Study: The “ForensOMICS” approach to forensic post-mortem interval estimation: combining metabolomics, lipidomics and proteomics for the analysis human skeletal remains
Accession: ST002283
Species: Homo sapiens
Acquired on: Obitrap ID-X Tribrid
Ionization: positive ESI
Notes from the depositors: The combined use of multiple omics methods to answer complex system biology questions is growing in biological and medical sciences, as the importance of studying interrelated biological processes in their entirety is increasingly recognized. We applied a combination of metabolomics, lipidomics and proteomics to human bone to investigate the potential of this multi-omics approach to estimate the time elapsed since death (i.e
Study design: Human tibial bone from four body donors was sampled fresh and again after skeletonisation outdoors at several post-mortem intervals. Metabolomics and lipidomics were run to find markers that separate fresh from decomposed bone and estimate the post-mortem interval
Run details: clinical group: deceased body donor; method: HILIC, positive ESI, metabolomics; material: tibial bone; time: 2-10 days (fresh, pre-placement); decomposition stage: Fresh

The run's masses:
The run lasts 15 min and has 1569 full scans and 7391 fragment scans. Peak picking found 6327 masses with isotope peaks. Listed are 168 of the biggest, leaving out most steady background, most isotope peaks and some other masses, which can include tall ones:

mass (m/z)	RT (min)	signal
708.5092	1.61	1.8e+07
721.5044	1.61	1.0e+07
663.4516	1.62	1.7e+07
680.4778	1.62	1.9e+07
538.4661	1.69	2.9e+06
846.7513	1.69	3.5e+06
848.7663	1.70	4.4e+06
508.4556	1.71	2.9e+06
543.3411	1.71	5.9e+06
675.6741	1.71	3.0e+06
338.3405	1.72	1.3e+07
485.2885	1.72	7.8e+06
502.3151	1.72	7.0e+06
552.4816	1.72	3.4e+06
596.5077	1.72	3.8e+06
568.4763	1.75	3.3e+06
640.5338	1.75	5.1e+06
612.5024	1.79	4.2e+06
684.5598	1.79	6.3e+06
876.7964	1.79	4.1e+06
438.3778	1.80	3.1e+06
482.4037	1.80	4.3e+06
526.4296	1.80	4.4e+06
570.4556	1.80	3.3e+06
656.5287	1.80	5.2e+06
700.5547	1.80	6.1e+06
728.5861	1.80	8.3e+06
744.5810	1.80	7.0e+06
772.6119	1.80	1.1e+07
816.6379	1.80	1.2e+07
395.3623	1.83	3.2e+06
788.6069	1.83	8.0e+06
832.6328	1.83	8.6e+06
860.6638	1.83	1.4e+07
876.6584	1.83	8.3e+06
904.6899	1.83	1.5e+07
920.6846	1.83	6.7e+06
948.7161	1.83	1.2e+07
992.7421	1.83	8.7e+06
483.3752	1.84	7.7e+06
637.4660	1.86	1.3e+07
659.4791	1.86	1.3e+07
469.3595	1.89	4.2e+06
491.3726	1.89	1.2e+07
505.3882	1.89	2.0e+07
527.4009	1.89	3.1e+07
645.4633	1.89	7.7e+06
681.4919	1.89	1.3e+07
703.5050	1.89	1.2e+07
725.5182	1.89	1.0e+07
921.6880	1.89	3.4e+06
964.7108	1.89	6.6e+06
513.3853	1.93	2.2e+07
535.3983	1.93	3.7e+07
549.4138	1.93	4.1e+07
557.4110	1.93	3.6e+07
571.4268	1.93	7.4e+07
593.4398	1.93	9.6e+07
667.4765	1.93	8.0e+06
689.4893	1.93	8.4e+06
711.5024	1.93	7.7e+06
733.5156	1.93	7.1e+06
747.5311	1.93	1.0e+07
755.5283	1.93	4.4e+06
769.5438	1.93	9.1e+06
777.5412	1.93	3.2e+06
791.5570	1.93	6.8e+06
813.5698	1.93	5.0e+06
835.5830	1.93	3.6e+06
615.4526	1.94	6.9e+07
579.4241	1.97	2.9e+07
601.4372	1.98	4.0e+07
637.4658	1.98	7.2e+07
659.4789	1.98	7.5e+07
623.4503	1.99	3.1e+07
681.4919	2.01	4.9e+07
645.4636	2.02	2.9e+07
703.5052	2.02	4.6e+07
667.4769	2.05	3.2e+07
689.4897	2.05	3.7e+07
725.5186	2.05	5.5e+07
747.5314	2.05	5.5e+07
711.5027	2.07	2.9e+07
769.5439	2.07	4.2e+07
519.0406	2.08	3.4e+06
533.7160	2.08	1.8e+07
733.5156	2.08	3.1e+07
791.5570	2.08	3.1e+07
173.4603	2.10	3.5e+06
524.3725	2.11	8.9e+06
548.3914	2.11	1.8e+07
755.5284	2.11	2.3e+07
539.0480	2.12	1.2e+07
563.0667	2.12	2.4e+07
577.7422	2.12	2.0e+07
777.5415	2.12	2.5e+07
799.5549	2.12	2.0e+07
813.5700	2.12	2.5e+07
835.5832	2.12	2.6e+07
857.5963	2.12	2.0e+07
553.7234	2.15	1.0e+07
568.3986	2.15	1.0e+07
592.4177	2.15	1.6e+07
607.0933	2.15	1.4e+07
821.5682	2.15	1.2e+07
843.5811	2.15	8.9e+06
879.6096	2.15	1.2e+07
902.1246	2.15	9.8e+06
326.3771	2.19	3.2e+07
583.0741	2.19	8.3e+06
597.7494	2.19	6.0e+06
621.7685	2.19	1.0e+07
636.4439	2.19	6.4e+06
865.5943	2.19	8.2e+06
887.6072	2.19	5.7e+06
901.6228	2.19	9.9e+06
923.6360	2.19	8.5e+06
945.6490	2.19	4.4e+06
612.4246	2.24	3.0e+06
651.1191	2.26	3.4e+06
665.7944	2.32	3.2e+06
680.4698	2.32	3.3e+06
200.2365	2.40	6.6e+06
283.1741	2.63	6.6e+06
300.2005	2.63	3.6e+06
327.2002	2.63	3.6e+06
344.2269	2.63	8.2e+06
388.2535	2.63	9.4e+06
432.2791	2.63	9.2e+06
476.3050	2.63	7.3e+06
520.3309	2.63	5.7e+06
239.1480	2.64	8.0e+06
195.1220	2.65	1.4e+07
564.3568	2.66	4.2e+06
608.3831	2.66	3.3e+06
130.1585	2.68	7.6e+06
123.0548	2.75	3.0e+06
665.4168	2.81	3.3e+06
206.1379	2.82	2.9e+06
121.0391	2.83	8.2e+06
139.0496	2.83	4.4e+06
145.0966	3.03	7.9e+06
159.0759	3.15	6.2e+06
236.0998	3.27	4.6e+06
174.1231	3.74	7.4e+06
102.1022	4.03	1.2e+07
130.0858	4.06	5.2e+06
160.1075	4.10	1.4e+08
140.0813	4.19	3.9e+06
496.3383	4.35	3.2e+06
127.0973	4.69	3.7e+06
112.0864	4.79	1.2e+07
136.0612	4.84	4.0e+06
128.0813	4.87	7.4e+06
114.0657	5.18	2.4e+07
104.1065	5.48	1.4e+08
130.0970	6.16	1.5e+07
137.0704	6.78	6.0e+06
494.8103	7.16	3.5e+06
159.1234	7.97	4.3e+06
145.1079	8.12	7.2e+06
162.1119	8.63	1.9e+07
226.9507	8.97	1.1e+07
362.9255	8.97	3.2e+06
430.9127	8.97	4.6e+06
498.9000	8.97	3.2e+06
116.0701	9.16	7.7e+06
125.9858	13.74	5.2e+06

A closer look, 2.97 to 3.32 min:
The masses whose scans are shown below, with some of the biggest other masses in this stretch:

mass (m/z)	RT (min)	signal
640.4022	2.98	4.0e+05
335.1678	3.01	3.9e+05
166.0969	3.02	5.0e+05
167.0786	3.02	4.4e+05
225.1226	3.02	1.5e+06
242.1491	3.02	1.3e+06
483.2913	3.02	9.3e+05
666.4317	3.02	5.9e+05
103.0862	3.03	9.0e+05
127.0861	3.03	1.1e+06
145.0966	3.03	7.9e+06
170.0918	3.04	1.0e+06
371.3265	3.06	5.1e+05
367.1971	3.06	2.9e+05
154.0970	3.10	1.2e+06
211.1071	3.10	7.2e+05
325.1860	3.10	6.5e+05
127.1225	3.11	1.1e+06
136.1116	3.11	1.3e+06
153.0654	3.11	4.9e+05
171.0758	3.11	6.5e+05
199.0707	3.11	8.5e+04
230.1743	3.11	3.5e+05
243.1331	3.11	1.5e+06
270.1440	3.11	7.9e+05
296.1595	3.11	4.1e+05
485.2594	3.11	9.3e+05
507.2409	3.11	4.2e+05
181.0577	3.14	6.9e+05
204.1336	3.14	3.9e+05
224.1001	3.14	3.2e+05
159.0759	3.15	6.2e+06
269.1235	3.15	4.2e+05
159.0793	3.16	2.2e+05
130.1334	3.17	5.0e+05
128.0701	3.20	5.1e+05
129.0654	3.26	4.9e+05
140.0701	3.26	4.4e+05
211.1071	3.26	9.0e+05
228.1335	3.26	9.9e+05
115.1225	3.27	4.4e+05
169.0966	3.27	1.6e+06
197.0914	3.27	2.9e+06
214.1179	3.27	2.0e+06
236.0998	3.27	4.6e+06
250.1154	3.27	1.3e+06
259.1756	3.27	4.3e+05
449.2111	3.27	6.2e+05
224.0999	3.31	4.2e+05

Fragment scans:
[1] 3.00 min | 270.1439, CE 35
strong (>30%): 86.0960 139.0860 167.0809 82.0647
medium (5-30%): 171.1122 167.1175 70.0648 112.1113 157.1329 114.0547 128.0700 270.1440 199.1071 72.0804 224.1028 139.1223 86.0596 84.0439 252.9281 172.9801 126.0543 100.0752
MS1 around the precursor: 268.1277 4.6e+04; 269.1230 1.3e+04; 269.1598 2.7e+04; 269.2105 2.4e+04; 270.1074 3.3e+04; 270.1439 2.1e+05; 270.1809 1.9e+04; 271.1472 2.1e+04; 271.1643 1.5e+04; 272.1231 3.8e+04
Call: Tentative composition C12H20N3O4+. Estimated probability 0.65.
Peak formulas, by exact mass:
  70.0648 = C4H8N+
  72.0804 = C4H10N+ loss of C8H10N2O4
  82.0647 = C5H8N+ loss of C7H12N2O4
  84.0439 = C4H6NO+ loss of C8H14N2O3
  86.0596 = C4H8NO+ loss of C8H12N2O3
  86.0960 = C5H12N+ loss of C7H8N2O4
  100.0752 = C5H10NO+ loss of C7H10N2O3
  112.1113 = C7H14N+ loss of C5H6N2O4
  114.0547 = C5H8NO2+ loss of C7H12N2O2
  126.0543 = C6H8NO2+ loss of C6H12N2O2
  128.0700 = C6H10NO2+ loss of C6H10N2O2
  139.0860 = C7H11N2O+ loss of C5H9NO3
  139.1223 = C8H15N2+ loss of C4H5NO4
  157.1329 = C8H17N2O+ loss of C4H3NO3
  167.0809 = C8H11N2O2+ loss of C4H9NO2
  167.1175 = C9H15N2O+ loss of C3H5NO3
  171.1122 = C8H15N2O2+ loss of C4H5NO2
  199.1071 = C9H15N2O3+ loss of C3H5NO
  270.1440 = C12H20N3O4+ precursor

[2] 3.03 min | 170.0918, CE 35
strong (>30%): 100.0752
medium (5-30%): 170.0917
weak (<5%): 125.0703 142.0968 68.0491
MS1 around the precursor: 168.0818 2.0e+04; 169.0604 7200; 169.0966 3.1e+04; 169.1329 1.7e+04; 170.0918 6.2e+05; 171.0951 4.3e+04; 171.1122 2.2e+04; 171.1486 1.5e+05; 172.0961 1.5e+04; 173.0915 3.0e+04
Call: C7H12N3O2+; most likely C7H11N3O2 as [M+H]+. No structure assigned. Estimated probability 0.96.
Peak formulas, by exact mass:
  100.0752 = C5H10NO+ loss of C2H2N2O
  170.0917 = C7H12N3O2+ precursor
Ranked candidates for C7H11N3O2 [M+H]+:
  COC1CC2C(=O)N=C(N)N2C1, p=46%
  other, p=54%

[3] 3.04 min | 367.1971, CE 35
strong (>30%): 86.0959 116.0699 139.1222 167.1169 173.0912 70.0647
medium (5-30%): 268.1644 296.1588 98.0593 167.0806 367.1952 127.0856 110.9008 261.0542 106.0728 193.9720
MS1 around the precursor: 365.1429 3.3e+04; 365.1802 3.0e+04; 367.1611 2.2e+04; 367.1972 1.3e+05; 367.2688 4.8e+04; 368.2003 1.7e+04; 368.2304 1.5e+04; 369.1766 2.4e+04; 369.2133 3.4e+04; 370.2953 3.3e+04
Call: Unknown.

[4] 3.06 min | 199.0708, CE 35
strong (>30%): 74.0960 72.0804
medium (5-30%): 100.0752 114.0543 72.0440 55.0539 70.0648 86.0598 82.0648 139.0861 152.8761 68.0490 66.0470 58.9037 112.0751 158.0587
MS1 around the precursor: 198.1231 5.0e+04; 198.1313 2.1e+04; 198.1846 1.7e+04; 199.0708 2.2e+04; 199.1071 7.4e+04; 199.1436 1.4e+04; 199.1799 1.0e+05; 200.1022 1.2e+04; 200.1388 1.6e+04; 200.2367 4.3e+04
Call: The ion is C8H11N2O4+. A better scan would help confirm this. The spectrum may be mixed.

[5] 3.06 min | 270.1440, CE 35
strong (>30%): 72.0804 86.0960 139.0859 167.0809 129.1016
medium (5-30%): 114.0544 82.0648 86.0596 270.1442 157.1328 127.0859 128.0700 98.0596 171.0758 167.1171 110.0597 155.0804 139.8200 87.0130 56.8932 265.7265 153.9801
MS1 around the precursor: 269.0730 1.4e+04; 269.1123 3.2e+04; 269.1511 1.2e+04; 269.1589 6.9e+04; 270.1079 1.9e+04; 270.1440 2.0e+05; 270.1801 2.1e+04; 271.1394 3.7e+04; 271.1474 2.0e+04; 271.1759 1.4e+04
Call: Tentative composition C12H20N3O4+. Estimated probability 0.82.
Peak formulas, by exact mass:
  72.0804 = C4H10N+ loss of C8H10N2O4
  82.0648 = C5H8N+ loss of C7H12N2O4
  86.0596 = C4H8NO+ loss of C8H12N2O3
  86.0960 = C5H12N+ loss of C7H8N2O4
  98.0596 = C5H8NO+ loss of C7H12N2O3
  110.0597 = C6H8NO+ loss of C6H12N2O3
  114.0544 = C5H8NO2+ loss of C7H12N2O2
  127.0859 = C6H11N2O+ loss of C6H9NO3
  128.0700 = C6H10NO2+ loss of C6H10N2O2
  129.1016 = C6H13N2O+ loss of C6H7NO3
  139.0859 = C7H11N2O+ loss of C5H9NO3
  155.0804 = C7H11N2O2+ loss of C5H9NO2
  157.1328 = C8H17N2O+ loss of C4H3NO3
  167.0809 = C8H11N2O2+ loss of C4H9NO2
  167.1171 = C9H15N2O+ loss of C3H5NO3
  171.0758 = C7H11N2O3+ loss of C5H9NO
  270.1442 = C12H20N3O4+ precursor

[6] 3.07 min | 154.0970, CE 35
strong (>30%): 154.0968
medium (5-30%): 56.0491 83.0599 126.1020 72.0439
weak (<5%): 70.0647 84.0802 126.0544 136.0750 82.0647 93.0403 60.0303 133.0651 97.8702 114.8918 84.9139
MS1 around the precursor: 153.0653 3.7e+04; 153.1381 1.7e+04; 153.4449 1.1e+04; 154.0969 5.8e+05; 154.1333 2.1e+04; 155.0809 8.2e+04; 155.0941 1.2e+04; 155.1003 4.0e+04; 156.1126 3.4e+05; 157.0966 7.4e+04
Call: The ion is C7H12N3O+. Estimated probability 1.00.
Peak formulas, by exact mass:
  56.0491 = C3H6N+ loss of C4H6N2O
  70.0647 = C4H8N+ loss of C3H4N2O
  72.0439 = C3H6NO+ loss of C4H6N2
  82.0647 = C5H8N+ loss of C2H4N2O
  83.0599 = C4H7N2+ loss of C3H5NO
  84.0802 = C5H10N+ loss of C2H2N2O
  126.1020 = C6H12N3+ loss of CO
  154.0968 = C7H12N3O+ precursor

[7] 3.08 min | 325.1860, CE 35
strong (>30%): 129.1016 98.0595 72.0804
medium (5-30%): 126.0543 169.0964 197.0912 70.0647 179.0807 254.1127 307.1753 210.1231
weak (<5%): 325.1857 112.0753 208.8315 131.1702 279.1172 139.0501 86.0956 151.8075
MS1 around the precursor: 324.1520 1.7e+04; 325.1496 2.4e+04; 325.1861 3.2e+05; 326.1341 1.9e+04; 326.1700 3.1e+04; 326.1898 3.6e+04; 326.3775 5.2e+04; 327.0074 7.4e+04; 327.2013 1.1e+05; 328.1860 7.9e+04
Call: C15H25N4O4+; most likely C15H24N4O4 as [M+H]+. No structure assigned. Estimated probability 0.94. Class: Carboxylic acids and derivatives.
Peak formulas, by exact mass:
  70.0647 = C4H8N+
  72.0804 = C4H10N+
  98.0595 = C5H8NO+
  126.0543 = C6H8NO2+ loss of C9H17N3O2
  129.1016 = C6H13N2O+ loss of C9H12N2O3
  169.0964 = C8H13N2O2+ loss of C7H12N2O2
  179.0807 = C9H11N2O2+ loss of C6H14N2O2
  197.0912 = C9H13N2O3+ loss of C6H12N2O
  210.1231 = C10H16N3O2+ loss of C5H9NO2
  254.1127 = C11H16N3O4+ loss of C4H9N
  307.1753 = C15H23N4O3+ loss of H2O
  325.1857 = C15H25N4O4+ precursor
Ranked candidates for C15H24N4O4 [M+H]+:
  CC(NC(=O)C1CCCN1C=O)C(=O)NCC(=O)N1CCCC1 (in silico), p=16%
  other, p=84%

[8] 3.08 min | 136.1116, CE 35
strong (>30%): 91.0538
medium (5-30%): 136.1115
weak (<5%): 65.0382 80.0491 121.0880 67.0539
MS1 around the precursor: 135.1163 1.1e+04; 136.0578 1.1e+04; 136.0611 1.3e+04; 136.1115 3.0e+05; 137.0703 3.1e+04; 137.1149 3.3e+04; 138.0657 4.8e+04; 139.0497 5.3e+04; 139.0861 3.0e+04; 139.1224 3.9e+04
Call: The ion is C9H14N+. Estimated probability 1.00. Class: Benzene and substituted derivatives.
Peak formulas, by exact mass:
  91.0538 = C7H7+ loss of C2H7N
  136.1115 = C9H14N+ precursor

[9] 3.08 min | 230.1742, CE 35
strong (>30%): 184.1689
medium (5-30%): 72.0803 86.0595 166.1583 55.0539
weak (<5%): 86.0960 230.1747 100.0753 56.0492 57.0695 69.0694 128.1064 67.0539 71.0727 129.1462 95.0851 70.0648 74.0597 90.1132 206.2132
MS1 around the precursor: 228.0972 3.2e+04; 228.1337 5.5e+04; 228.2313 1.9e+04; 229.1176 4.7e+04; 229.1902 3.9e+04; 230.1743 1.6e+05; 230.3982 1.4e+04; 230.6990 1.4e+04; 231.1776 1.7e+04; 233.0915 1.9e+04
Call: C12H24NO3+; most likely C12H23NO3 as [M+H]+. No structure assigned. Estimated probability 0.98.
Peak formulas, by exact mass:
  55.0539 = C4H7+ loss of C8H17NO3
  72.0803 = C4H10N+ loss of C8H14O3
  86.0595 = C4H8NO+ loss of C8H16O2
  86.0960 = C5H12N+ loss of C7H12O3
  166.1583 = C11H20N+ loss of CH2O2 + H2O
  184.1689 = C11H22NO+ loss of CH2O2
  230.1747 = C12H24NO3+ precursor

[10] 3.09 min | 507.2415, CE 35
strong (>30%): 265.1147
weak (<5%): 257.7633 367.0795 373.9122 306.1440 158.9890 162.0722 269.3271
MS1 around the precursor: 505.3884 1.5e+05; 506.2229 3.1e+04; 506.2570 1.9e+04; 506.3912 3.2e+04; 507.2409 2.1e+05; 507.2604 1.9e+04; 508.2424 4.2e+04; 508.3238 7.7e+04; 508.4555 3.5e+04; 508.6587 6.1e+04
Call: Tentative composition C22H36N4NaO8+. A better scan would help confirm this. Estimated probability 0.71.
Peak formulas, by exact mass:
  265.1147 = C11H18N2NaO4+

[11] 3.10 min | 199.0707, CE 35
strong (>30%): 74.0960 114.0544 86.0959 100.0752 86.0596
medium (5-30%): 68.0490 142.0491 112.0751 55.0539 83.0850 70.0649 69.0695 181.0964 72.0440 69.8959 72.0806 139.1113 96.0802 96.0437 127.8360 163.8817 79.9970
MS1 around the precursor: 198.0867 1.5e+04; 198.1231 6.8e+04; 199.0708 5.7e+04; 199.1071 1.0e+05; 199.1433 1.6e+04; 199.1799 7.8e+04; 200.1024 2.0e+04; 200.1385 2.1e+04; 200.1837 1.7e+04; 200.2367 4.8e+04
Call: The ion is C8H11N2O4+. A better scan would help confirm this. Estimated probability 0.97. The spectrum may be mixed.
Peak formulas, by exact mass:
  55.0539 = C4H7+ loss of C4H4N2O4
  68.0490 = C4H6N+ loss of C4H5NO4
  69.0695 = C5H9+ loss of C3H2N2O4
  70.0649 = C4H8N+ loss of C4H3NO4
  72.0440 = C3H6NO+ loss of C5H5NO3
  83.0850 = C6H11+ loss of C2N2O4
  86.0596 = C4H8NO+ loss of C4H3NO3
  96.0437 = C5H6NO+ loss of C3H5NO3
  96.0802 = C6H10N+ loss of C2HNO4
  100.0752 = C5H10NO+ loss of C3HNO3
  112.0751 = C6H10NO+ loss of C2HNO3
  114.0544 = C5H8NO2+ loss of C3H3NO2
  142.0491 = C6H8NO3+ loss of C2H3NO

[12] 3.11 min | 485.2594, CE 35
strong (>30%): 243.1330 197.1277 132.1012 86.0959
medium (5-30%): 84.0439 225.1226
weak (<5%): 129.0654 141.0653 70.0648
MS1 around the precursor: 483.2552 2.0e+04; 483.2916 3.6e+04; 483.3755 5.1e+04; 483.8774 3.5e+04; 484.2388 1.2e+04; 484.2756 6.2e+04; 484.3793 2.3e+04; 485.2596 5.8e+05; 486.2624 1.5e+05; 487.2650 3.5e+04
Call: Tentative composition C22H37N4O8+. Estimated probability 0.90.
Peak formulas, by exact mass:
  84.0439 = C4H6NO+
  86.0959 = C5H12N+
  132.1012 = C6H14NO2+
  197.1277 = C10H17N2O2+
  225.1226 = C11H17N2O3+
  243.1330 = C11H19N2O4+

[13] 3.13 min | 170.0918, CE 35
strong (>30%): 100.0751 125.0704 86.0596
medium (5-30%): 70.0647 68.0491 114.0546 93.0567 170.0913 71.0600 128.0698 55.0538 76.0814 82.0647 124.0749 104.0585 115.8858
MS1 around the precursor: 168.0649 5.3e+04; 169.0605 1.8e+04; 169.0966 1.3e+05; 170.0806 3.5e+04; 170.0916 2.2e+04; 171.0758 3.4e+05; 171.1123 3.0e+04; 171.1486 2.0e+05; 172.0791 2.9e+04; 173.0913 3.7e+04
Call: C7H12N3O2+; most likely C7H11N3O2 as [M+H]+. No structure assigned. Estimated probability 0.71. The spectrum may be mixed.
Peak formulas, by exact mass:
  55.0538 = C4H7+ loss of C3H5N3O2
  68.0491 = C4H6N+ loss of C3H6N2O2
  70.0647 = C4H8N+ loss of C3H4N2O2
  71.0600 = C3H7N2+ loss of C4H5NO2
  82.0647 = C5H8N+ loss of C2H4N2O2
  86.0596 = C4H8NO+ loss of C3H4N2O
  93.0567 = C6H7N+•
  100.0751 = C5H10NO+ loss of C2H2N2O
  114.0546 = C5H8NO2+ loss of C2H4N2
  125.0704 = C6H9N2O+ loss of CH3NO
  128.0698 = C6H10NO2+ loss of CH2N2
  170.0913 = C7H12N3O2+ precursor

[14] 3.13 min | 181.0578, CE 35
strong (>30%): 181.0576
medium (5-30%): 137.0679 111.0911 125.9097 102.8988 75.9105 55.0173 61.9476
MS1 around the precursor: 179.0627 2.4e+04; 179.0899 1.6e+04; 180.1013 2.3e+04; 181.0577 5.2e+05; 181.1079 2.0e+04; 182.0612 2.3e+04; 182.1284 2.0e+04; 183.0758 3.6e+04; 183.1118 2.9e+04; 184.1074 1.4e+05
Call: The ion is C6H10N2NaO3+. Another ion of the same compound would help confirm this.

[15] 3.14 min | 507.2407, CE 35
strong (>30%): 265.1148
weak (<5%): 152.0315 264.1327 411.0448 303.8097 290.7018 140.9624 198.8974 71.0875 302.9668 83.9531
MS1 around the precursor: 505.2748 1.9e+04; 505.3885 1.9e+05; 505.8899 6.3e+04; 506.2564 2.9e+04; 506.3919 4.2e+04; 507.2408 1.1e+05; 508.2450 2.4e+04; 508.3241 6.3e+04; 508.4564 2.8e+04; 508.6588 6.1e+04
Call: Tentative composition C22H36N4NaO8+. A better scan would help confirm this. Estimated probability 0.71.
Peak formulas, by exact mass:
  152.0315 = C5H7NNaO3+
  264.1327 = C13H18N3O3+
  265.1148 = C11H18N2NaO4+

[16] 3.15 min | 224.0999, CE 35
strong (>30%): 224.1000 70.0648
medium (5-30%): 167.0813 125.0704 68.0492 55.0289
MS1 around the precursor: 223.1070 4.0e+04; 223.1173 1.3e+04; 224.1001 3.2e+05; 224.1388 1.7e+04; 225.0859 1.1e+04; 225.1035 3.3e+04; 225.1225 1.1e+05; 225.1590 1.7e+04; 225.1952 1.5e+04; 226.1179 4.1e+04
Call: Tentative composition C8H15N3NaO3+. Another ion of the same compound would help confirm this. Estimated probability 0.88.
Peak formulas, by exact mass:
  55.0289 = C2H3N2+ loss of C6H12NNaO3
  68.0492 = C4H6N+ loss of C4H9N2NaO3
  70.0648 = C4H8N+ loss of C4H7N2NaO3
  125.0704 = C6H9N2O+ loss of C2H6NNaO2
  167.0813 = C8H11N2O2+
  224.1000 = C8H15N3NaO3+ precursor

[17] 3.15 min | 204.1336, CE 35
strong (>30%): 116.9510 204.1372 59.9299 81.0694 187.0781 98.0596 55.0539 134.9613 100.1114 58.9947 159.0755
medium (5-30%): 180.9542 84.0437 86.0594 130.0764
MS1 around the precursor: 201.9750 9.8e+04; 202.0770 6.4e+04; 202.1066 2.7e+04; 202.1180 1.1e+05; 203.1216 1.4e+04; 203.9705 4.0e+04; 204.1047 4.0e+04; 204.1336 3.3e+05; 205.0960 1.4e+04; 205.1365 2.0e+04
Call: Neutral losses: C2H7N to 159.0755.

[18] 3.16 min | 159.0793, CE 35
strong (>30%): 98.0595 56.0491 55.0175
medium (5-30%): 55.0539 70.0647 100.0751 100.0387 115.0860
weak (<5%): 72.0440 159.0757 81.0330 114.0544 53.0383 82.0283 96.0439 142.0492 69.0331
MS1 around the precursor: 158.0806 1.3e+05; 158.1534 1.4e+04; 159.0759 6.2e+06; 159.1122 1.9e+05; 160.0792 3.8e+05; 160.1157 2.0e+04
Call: No confident match or formula. The spectrum may be mixed.

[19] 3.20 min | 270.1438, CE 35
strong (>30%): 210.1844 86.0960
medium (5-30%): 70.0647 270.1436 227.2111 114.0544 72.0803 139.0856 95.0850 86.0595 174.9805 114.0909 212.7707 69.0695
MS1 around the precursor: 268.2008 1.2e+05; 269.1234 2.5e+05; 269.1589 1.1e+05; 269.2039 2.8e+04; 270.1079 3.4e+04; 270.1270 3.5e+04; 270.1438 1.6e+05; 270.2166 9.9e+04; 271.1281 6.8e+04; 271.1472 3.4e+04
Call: Tentative composition C12H20N3O4+. A better scan would help confirm this. Much of the strong signal is not assigned to this ion. The spectrum may be mixed.

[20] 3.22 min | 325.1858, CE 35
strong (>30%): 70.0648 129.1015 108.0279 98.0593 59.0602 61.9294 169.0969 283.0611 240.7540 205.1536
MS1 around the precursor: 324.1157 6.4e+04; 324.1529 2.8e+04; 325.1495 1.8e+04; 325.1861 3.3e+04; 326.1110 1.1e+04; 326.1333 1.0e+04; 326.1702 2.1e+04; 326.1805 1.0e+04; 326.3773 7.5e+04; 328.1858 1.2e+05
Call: C15H25N4O4+; most likely C15H24N4O4 as [M+H]+. No structure assigned. A better scan would help confirm this. Estimated probability 0.86.
Peak formulas, by exact mass:
  59.0602 = C2H7N2+
  70.0648 = C4H8N+
  98.0593 = C5H8NO+
  108.0279 = C2H6NO4+
  129.1015 = C6H13N2O+ loss of C9H12N2O3
  169.0969 = C8H13N2O2+ loss of C7H12N2O2
  205.1536 = C9H21N2O3+ loss of C6H4N2O
Ranked candidates for C15H24N4O4 [M+H]+:
  CC(NC(=O)C1CCCN1C=O)C(=O)NCC(=O)N1CCCC1 (in silico), p=13%
  other, p=87%

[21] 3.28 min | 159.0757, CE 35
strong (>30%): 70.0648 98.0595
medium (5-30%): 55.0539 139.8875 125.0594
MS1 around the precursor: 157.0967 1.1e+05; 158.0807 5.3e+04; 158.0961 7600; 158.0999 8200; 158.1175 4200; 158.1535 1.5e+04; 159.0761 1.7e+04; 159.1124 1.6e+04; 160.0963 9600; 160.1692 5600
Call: C6H11N2O3+; most likely C6H10N2O3 as [M+H]+. No structure assigned. Estimated probability 0.89.
Peak formulas, by exact mass:
  55.0539 = C4H7+ loss of C2H4N2O3
  70.0648 = C4H8N+ loss of C2H3NO3
  98.0595 = C5H8NO+ loss of CH3NO2

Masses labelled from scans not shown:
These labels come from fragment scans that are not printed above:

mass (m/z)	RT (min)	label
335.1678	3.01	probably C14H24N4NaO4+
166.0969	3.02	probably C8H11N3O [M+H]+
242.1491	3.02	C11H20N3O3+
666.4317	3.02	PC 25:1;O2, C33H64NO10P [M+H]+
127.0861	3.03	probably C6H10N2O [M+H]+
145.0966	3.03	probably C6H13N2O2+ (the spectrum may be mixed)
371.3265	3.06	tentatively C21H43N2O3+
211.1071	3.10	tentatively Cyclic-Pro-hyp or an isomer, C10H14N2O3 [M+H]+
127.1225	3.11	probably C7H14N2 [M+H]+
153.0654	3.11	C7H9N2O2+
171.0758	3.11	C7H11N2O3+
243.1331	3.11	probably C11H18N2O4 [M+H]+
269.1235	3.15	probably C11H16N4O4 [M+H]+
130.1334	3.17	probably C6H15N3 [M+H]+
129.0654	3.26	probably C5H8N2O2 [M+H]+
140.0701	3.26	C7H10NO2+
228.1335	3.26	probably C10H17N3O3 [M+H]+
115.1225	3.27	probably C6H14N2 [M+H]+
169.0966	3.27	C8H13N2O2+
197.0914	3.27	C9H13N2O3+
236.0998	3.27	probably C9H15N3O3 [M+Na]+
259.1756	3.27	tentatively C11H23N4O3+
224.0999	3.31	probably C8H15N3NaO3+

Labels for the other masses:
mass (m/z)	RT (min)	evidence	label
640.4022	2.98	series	likely an ethoxylated polymer, one of a series 44.026 Da apart in neutral mass
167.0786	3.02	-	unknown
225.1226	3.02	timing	probably [M+H-NH3]+ of the molecule that gives 242.1491 (C11H19N3O3)
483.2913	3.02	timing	probably [2M+H]+ of the molecule that gives 242.1491 (C11H19N3O3)
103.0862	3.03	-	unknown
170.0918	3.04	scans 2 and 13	probably C7H11N3O2 [M+H]+
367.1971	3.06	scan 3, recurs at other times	unknown (perhaps background, or a peak's tail)
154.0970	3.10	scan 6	C7H12N3O+
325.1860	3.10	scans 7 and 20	probably C15H24N4O4 [M+H]+
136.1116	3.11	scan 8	C9H14N+
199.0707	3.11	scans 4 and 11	probably C8H11N2O4+ (the spectrum may be mixed)
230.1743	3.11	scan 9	probably C12H23NO3 [M+H]+
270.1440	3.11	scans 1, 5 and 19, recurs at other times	tentatively C12H20N3O4+ (perhaps background, or a peak's tail)
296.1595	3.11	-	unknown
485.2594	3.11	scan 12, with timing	probably [2M+H]+ of the molecule that gives 243.1331 (C11H18N2O4)
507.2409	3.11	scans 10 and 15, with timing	probably [2M+Na]+ of the molecule that gives 243.1331 (C11H18N2O4)
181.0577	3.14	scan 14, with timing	probably [M+Na]+ of the molecule that gives 159.0759 (C6H10N2O3)
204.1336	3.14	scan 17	unknown
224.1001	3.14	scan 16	tentatively C8H15N3NaO3+
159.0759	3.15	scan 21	probably C6H10N2O3 [M+H]+
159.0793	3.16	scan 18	unknown
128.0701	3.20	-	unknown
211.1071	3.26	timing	probably [M+H-NH3]+ of the molecule that gives 228.1335 (C10H17N3O3)
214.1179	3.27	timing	probably [M+H]+ of the molecule that gives 236.0998 (C9H15N3O3)
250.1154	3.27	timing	probably [M+Na]+ of the molecule that gives 228.1335 (C10H17N3O3)
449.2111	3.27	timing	probably [2M+Na]+ of the molecule that gives 236.0998 (C9H15N3O3)

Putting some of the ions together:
- At 3.02 min, 3 masses probably come from one molecule, C11H19N3O3: 242.1491 [M+H]+, 483.2913 [2M+H]+ and 225.1226 [M+H-NH3]+.
- At 3.11 min, 3 masses probably come from one molecule, C11H18N2O4: 243.1331 [M+H]+, 485.2594 [2M+H]+ and 507.2409 [2M+Na]+.
- At 3.15 min, 2 masses probably come from one molecule, C6H10N2O3: 159.0759 [M+H]+ and 181.0577 [M+Na]+.
- At 3.26 min, 3 masses probably come from one molecule, C10H17N3O3: 228.1335 [M+H]+, 250.1154 [M+Na]+ and 211.1071 [M+H-NH3]+.
- At 3.27 min, 3 masses probably come from one molecule, C9H15N3O3: 236.0998 [M+Na]+, 214.1179 [M+H]+ and 449.2111 [2M+Na]+.